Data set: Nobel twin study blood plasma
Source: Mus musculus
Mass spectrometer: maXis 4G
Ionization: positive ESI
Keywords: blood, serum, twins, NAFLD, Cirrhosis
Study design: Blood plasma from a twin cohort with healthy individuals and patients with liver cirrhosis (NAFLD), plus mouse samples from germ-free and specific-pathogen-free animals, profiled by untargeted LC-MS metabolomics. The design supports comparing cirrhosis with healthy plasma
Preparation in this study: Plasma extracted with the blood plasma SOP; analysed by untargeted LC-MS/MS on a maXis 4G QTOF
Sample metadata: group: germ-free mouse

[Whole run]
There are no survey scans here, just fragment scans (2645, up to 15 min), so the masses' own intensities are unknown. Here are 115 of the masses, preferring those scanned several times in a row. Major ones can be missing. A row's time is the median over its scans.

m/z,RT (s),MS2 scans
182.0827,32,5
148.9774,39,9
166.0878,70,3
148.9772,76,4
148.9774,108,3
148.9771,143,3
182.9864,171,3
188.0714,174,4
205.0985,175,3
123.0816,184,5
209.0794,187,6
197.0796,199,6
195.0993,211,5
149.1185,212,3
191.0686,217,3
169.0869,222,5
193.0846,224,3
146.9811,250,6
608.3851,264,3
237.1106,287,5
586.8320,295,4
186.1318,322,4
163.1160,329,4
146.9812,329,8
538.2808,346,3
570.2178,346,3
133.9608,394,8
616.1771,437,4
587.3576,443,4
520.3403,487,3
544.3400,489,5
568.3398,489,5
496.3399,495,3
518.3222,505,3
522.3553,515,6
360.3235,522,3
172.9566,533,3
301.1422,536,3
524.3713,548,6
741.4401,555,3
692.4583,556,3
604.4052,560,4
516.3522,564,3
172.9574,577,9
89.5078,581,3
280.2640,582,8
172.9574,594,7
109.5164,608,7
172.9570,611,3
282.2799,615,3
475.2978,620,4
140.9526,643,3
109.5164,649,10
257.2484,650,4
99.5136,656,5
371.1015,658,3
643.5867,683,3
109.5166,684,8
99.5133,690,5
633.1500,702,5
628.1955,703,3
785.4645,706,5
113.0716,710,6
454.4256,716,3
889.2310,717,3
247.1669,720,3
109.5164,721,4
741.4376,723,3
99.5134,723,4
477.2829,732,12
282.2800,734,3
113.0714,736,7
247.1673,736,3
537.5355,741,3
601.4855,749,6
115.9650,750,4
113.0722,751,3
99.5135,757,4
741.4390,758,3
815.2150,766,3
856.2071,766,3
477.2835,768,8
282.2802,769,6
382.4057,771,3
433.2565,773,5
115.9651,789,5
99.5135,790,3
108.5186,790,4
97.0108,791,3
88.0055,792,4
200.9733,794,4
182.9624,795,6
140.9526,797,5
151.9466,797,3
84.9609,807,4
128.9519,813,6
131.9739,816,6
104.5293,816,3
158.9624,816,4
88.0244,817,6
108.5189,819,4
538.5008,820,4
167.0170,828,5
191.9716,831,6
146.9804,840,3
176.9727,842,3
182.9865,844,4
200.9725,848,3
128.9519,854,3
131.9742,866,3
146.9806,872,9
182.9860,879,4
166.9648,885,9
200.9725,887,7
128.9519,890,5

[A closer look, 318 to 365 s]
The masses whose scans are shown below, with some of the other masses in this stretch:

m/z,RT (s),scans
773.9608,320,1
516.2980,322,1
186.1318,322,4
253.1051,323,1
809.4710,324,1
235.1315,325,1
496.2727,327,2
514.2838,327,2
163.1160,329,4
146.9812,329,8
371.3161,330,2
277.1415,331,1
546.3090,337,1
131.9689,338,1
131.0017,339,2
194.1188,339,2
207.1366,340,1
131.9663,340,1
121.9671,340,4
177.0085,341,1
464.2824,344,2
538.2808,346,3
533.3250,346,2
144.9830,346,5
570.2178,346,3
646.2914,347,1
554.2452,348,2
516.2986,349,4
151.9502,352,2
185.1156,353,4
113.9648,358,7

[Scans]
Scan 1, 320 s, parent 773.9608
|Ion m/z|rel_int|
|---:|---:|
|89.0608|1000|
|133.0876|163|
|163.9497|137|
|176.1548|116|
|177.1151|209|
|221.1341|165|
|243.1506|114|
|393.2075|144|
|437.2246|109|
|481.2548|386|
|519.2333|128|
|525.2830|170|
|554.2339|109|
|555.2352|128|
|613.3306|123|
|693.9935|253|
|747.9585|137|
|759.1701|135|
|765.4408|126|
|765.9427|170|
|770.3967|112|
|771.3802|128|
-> Formula: undetermined. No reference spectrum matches.

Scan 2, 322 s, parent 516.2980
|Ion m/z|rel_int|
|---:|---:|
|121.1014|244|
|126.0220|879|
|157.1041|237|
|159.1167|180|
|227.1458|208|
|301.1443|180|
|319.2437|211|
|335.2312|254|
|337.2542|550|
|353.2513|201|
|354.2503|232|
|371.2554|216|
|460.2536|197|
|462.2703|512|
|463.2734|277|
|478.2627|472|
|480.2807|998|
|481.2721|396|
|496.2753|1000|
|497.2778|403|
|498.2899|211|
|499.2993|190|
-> Ion C26H46NO7S+, likely [M+H]+ of C26H45NO7S; structure open.

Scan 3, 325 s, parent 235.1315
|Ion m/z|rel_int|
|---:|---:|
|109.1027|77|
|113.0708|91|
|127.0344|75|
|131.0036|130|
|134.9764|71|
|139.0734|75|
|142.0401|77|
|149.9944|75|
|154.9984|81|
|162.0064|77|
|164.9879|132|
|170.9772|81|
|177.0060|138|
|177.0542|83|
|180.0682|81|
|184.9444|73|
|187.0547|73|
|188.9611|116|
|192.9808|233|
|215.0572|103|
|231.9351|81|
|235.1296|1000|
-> Formula: undetermined. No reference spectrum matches.

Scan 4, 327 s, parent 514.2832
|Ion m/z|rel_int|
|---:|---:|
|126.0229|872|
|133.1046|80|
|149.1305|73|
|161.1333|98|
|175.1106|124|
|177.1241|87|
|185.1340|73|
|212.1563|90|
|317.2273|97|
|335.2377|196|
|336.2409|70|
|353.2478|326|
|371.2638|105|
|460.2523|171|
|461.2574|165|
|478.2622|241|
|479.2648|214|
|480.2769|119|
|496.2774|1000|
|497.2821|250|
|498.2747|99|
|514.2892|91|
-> Ion C26H44NO7S+, likely [M+H]+ of C26H43NO7S; structure open. This scan alone may not settle the call. Confidence 0.75.
Peak assignments: m/z 514.2892 C26H44NO7S+ precursor; m/z 496.2774 C26H42NO6S+ (loss of H2O); m/z 460.2523 C23H40O7S+•; m/z 371.2638 C21H39O3S+; m/z 185.1340 C14H17+; m/z 161.1333 C12H17+; m/z 126.0229 C2H8NO3S+
Structure candidates for C26H43NO7S [M+H]+, most likely first: 0.13 7-oxo-taurodeoxycholate, CC(CCC(=O)NCCS(=O)(=O)O)C1CCC2C3C(=O)CC4CC(O)CCC4(C)C3CC(O)C12C; 0.87 something else

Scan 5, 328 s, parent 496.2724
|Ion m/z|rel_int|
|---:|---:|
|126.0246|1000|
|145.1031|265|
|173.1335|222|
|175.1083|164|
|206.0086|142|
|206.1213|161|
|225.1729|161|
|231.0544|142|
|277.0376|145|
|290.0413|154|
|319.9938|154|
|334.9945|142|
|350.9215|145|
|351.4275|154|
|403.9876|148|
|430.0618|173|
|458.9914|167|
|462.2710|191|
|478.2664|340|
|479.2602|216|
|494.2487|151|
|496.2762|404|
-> Ion formula probably C26H42NO6S+. Much of the strong signal is not assigned to this ion.

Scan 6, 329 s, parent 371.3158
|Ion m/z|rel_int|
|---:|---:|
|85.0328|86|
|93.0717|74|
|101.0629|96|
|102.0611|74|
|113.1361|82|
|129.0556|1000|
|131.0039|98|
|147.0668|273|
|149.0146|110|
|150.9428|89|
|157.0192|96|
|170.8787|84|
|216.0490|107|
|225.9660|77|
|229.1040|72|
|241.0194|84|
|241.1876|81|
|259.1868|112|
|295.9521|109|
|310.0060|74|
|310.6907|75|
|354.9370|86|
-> The ion is C22H43O4+. Confidence 0.98.
Peak assignments: m/z 147.0668 C6H11O4+; m/z 129.0556 C6H9O3+; m/z 93.0717 C7H9+

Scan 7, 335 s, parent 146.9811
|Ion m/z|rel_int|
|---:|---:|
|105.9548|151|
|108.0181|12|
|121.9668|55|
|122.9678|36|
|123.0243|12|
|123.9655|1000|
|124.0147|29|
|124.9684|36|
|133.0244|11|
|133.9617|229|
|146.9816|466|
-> Reads as inorganic or metal-containing ion. Confidence 0.80.

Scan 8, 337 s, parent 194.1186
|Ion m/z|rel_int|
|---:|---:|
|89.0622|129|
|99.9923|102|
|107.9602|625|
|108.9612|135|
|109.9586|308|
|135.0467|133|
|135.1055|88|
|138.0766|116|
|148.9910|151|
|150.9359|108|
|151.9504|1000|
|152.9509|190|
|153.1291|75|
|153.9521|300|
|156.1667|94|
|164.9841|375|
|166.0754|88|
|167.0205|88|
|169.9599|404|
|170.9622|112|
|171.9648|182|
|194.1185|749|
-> Reads as inorganic or metal-containing ion. Confidence 0.80.

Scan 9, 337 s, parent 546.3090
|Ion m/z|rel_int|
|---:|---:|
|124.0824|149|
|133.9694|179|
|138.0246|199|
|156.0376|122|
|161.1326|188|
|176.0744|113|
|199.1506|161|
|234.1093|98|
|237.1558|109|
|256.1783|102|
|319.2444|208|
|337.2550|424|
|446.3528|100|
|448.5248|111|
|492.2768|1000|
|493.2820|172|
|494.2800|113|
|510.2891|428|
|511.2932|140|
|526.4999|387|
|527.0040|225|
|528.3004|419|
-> The ion is C27H48NO8S+. This scan alone may not settle the call.

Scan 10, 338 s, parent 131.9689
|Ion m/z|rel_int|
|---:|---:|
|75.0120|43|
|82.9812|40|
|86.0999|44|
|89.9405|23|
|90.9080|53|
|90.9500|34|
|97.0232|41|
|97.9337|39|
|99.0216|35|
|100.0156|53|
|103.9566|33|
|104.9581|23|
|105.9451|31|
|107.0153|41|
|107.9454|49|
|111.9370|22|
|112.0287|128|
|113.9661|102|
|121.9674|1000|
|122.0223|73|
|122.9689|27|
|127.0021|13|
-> Reads as inorganic or metal-containing ion. Confidence 0.80.

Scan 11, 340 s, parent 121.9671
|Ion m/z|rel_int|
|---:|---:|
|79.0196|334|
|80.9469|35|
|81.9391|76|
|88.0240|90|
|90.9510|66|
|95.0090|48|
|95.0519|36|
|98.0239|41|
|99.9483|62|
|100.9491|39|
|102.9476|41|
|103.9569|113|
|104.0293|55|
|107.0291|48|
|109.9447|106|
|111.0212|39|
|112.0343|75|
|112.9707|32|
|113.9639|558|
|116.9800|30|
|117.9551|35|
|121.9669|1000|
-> Reads as inorganic or metal-containing ion. This scan alone may not settle the call. Confidence 0.78.

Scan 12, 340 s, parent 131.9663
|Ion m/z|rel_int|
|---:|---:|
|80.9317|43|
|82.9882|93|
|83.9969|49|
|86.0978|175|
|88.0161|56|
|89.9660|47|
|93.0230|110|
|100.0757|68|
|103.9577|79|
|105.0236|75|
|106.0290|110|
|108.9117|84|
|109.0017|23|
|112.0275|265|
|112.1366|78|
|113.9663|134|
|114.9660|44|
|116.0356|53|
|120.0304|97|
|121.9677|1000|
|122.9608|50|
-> Reads as inorganic or metal-containing ion. This scan alone may not settle the call. Confidence 0.61.

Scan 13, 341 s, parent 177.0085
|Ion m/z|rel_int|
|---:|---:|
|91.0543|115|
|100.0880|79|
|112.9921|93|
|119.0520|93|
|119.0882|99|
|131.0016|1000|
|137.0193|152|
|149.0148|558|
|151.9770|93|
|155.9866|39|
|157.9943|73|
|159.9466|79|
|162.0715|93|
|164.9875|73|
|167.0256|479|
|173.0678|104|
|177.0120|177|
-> Precursor loses CO to 149.0148. Formula: undetermined. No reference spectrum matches.

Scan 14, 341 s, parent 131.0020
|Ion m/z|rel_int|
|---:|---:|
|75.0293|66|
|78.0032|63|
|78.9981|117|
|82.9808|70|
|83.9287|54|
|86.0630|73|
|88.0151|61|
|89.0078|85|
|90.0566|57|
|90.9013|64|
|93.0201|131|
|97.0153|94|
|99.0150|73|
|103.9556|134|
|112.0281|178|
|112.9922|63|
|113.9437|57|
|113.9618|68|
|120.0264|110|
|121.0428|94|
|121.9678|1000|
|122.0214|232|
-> Reads as inorganic or metal-containing ion. This scan alone may not settle the call. Confidence 0.75.

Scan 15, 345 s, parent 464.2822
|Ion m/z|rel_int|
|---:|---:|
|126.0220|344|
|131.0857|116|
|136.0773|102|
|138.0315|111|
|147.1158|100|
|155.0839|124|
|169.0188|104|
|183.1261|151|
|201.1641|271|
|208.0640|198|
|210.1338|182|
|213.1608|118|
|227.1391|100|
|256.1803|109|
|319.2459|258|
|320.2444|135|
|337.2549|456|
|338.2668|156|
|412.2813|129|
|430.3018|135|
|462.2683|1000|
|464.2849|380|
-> Ion formula probably C26H42NO4S+.

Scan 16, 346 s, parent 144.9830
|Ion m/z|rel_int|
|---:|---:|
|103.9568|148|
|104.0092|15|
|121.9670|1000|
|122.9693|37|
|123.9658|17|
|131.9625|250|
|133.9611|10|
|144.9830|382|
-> Reads as chromium adduct ion (CrC2H7NO3+). This scan alone may not settle the call. Confidence 0.84.

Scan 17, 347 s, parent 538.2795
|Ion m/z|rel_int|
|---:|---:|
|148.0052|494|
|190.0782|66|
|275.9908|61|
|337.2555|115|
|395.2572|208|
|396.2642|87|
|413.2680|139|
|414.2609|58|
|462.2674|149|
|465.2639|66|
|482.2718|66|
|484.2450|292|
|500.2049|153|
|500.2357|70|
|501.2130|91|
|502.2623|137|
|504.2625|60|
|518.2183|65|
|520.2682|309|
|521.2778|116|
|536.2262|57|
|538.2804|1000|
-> Precursor loses 2 H2O to 502.2623. Formula: undetermined. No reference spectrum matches.

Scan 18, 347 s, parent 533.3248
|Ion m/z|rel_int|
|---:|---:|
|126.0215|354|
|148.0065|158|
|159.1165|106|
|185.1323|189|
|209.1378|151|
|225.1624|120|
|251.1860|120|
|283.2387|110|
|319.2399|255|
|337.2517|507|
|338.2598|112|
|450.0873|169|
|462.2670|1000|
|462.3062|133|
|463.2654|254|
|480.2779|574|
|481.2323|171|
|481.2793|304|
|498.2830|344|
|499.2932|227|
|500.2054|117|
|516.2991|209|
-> [M+NH4]+ of C26H45NO7S; a weak lead is Taurocholic acid, CC(CCC(=O)NCCS(=O)(=O)O)C1CCC2C3C(O)CC4CC(O)CCC4(C)C3CC(O)C12C or something close to it. Confidence 0.58. Likely class: Steroids and steroid derivatives.
Peak assignments: m/z 481.2793 C25H41N2O5S+; m/z 463.2654 C25H39N2O4S+; m/z 338.2598 C19H34N2O3+•; m/z 337.2517 C19H33N2O3+; m/z 319.2399 C19H31N2O2+; m/z 251.1860 C16H27S+; m/z 225.1624 C12H21N2O2+; m/z 209.1378 C13H21S+

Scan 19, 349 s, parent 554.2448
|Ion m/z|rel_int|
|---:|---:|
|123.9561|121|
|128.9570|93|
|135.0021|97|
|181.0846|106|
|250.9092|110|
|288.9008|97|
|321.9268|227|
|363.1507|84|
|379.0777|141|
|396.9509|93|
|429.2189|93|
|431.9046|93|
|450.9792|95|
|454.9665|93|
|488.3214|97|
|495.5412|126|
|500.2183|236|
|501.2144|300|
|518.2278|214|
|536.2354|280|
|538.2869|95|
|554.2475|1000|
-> Precursor loses 2 H2O to 518.2278, 3 H2O to 500.2183. Candidate ion formulas, none certain: C22H47NNaO7P2S+ 0.08. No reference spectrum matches.

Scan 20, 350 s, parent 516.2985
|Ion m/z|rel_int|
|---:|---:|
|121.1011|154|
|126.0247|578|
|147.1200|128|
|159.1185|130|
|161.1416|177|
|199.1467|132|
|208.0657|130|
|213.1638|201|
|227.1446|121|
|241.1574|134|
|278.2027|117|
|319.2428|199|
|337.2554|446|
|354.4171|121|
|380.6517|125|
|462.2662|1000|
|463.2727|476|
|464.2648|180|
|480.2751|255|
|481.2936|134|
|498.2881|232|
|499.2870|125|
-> Appears at about the same time as scan 18, and the two masses fit one molecule, C26H45NO7S, as [M+NH4]+ there and [M+H]+ here. That would make the ion C26H46NO7S+.

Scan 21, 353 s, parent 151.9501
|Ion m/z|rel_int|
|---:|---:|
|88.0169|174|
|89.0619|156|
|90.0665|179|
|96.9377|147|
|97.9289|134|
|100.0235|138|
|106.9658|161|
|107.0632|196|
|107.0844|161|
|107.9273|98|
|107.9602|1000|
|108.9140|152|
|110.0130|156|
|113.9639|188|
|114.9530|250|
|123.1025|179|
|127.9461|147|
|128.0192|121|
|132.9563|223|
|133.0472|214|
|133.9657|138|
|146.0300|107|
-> Reads as inorganic or metal-containing ion. This scan alone may not settle the call. Confidence 0.78.

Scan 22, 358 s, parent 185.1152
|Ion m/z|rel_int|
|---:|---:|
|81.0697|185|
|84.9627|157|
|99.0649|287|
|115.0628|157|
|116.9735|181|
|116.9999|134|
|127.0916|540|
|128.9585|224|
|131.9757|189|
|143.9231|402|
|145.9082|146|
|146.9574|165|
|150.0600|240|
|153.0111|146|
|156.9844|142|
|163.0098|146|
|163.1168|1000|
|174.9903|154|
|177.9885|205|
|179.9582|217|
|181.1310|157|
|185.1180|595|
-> Formula: undetermined. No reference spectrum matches.

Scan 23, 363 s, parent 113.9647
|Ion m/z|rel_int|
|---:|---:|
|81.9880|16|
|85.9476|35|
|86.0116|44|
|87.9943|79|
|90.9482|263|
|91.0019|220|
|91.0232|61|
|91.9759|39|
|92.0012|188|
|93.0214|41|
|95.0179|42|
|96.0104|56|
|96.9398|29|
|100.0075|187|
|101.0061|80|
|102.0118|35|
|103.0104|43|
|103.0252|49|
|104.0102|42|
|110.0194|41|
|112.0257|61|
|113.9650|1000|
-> Reads as iron adduct ion (FeC2H4NO+). This scan alone may not settle the call. Confidence 0.91.

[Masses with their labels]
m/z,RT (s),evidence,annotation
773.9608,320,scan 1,unknown
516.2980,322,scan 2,probably C26H45NO7S [M+H]+
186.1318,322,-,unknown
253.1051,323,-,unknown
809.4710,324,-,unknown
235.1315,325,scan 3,unknown
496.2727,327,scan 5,tentatively C26H42NO6S+ (the spectrum may be mixed)
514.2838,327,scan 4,probably C26H43NO7S [M+H]+
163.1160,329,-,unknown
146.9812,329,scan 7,probably an inorganic or metal-containing ion
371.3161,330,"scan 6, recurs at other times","C22H43O4+ (perhaps background, or a peak's tail)"
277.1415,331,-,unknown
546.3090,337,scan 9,probably C27H48NO8S+
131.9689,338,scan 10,probably an inorganic or metal-containing ion
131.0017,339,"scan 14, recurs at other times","probably an inorganic or metal-containing ion (perhaps background, or a peak's tail)"
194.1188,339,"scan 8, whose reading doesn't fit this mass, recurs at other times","unknown (perhaps background, or a peak's tail)"
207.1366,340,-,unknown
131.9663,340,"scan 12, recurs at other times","probably an inorganic or metal-containing ion (perhaps background, or a peak's tail)"
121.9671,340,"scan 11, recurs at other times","probably an inorganic or metal-containing ion (perhaps background, or a peak's tail)"
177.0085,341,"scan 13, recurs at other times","unknown (perhaps background, or a peak's tail)"
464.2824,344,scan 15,tentatively C26H42NO4S+
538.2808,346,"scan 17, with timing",probably [M+Na]+ of the molecule that gives 533.3250 (tentatively Taurocholic acid or an isomer)
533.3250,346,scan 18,"tentatively Taurocholic acid or an isomer, C26H45NO7S [M+NH4]+"
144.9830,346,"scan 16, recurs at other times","probably a chromium adduct ion (perhaps background, or a peak's tail)"
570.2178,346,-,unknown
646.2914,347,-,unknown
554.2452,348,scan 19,unknown
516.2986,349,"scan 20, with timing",probably [M+H]+ of the molecule that gives 533.3250 (tentatively Taurocholic acid or an isomer)
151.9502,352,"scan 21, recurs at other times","probably an inorganic or metal-containing ion (perhaps background, or a peak's tail)"
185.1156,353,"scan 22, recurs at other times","unknown (perhaps background, or a peak's tail)"
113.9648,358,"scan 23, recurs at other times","probably an iron adduct ion (perhaps background, or a peak's tail)"

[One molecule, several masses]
- At 346 s, 3 masses probably come from one molecule, tentatively Taurocholic acid or an isomer (C26H45NO7S): 533.3250 [M+NH4]+, 516.2986 [M+H]+ and 538.2808 [M+Na]+.